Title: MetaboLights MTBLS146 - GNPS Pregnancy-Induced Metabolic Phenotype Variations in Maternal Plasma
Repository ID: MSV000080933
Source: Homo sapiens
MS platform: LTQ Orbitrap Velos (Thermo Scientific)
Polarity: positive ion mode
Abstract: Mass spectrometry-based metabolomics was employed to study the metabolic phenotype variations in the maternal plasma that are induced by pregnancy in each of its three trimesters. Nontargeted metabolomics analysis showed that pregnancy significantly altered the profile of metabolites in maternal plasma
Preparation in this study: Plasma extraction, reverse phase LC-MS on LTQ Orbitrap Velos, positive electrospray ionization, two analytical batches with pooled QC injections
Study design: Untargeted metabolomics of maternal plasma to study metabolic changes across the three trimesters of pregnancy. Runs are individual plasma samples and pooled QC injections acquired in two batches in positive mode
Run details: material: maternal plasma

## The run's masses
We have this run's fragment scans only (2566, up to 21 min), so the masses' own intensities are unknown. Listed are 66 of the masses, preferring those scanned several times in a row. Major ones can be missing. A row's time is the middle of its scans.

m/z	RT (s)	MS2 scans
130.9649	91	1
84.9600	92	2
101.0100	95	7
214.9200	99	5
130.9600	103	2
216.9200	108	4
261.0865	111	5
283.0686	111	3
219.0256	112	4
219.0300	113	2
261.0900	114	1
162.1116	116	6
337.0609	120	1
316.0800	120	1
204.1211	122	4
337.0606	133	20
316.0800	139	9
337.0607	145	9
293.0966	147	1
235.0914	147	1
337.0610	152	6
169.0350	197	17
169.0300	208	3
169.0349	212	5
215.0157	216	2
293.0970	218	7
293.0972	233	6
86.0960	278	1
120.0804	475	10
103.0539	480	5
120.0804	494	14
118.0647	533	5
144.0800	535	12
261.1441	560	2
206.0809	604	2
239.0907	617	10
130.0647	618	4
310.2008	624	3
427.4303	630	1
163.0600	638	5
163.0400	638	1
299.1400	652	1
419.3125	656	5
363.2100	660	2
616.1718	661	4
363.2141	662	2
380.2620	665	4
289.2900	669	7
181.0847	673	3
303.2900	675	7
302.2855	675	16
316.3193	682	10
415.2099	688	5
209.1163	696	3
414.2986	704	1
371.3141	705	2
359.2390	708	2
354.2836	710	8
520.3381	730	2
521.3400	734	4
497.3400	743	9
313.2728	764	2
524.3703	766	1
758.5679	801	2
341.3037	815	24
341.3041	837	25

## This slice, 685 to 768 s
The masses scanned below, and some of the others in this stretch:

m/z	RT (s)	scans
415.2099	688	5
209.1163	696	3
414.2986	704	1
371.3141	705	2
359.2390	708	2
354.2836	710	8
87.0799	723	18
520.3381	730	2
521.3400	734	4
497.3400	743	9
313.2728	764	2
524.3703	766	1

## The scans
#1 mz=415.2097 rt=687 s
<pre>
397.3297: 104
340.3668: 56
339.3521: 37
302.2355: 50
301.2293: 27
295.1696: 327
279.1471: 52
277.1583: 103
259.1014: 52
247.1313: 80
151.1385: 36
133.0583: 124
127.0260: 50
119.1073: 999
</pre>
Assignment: Best ion formula, uncertain: C24H31O6+. A better scan would help confirm this. Confidence 0.75.
Peak formulas, by exact mass:
119.1073: C6H15O2+
247.1313: C15H19O3+
277.1583: C20H21O+
295.1696: C20H23O2+

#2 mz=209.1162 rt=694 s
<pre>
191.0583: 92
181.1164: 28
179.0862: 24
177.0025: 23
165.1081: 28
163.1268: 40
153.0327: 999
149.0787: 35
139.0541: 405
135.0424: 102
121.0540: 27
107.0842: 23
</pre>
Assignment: Best ion formula, uncertain: C12H17O3+. A better scan would help confirm this. Much of the strong signal is not assigned to this ion.

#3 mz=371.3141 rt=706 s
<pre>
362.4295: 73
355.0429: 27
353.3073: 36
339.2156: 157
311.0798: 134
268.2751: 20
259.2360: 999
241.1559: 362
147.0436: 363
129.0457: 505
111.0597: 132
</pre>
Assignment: Best ion formula, uncertain: C22H43O4+. A better scan would help confirm this. Much of the strong signal is not assigned to this ion.

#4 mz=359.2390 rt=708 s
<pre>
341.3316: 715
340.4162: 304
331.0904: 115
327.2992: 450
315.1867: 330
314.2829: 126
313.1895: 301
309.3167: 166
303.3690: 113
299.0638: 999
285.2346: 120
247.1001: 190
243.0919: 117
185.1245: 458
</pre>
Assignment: Reads as siloxane background ion. A better scan would help confirm this. Confidence 0.93.

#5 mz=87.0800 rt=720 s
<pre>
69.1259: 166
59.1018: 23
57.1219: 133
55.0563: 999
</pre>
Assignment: Composition C5H11O+; not identified further. A better scan would help confirm this. Much of the strong signal is not assigned to this ion.

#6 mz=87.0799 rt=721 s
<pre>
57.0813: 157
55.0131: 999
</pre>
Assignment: Best ion formula, uncertain: C5H11O+. A better scan would help confirm this. Much of the strong signal is not assigned to this ion.

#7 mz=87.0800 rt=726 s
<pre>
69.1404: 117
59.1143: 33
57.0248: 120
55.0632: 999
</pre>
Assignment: Best ion formula, uncertain: C5H11O+. A better scan would help confirm this. Much of the strong signal is not assigned to this ion.

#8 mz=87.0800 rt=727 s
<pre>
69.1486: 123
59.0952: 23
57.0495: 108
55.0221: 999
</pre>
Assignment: Best ion formula, uncertain: C5H11O+. A better scan would help confirm this. Much of the strong signal is not assigned to this ion.

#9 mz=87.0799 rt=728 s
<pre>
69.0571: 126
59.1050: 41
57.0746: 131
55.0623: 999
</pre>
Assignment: Best ion formula, uncertain: C5H11O+. A better scan would help confirm this. Much of the strong signal is not assigned to this ion.

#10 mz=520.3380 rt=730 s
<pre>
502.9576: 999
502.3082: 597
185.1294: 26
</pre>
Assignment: Best ion formula, uncertain: C26H51NO7P+. A better scan would help confirm this. Much of the strong signal is not assigned to this ion.

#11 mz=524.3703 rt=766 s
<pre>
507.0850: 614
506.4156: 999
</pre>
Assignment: Best ion formula, uncertain: C26H55NO7P+. A better scan would help confirm this. Much of the strong signal is not assigned to this ion.

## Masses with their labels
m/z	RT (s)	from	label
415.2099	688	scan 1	tentatively C24H31O6+
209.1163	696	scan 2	tentatively C12H17O3+ (the spectrum may be mixed)
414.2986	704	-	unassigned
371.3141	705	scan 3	tentatively C22H43O4+ (the spectrum may be mixed)
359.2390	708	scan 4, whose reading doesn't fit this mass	unassigned
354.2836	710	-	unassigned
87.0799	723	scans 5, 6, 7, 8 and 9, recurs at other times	probably C5H11O+ (the spectrum may be mixed) (perhaps background, or a peak's tail)
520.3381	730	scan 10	tentatively C26H51NO7P+ (the spectrum may be mixed)
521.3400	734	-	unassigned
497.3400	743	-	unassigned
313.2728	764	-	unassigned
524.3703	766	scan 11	tentatively C26H55NO7P+ (the spectrum may be mixed)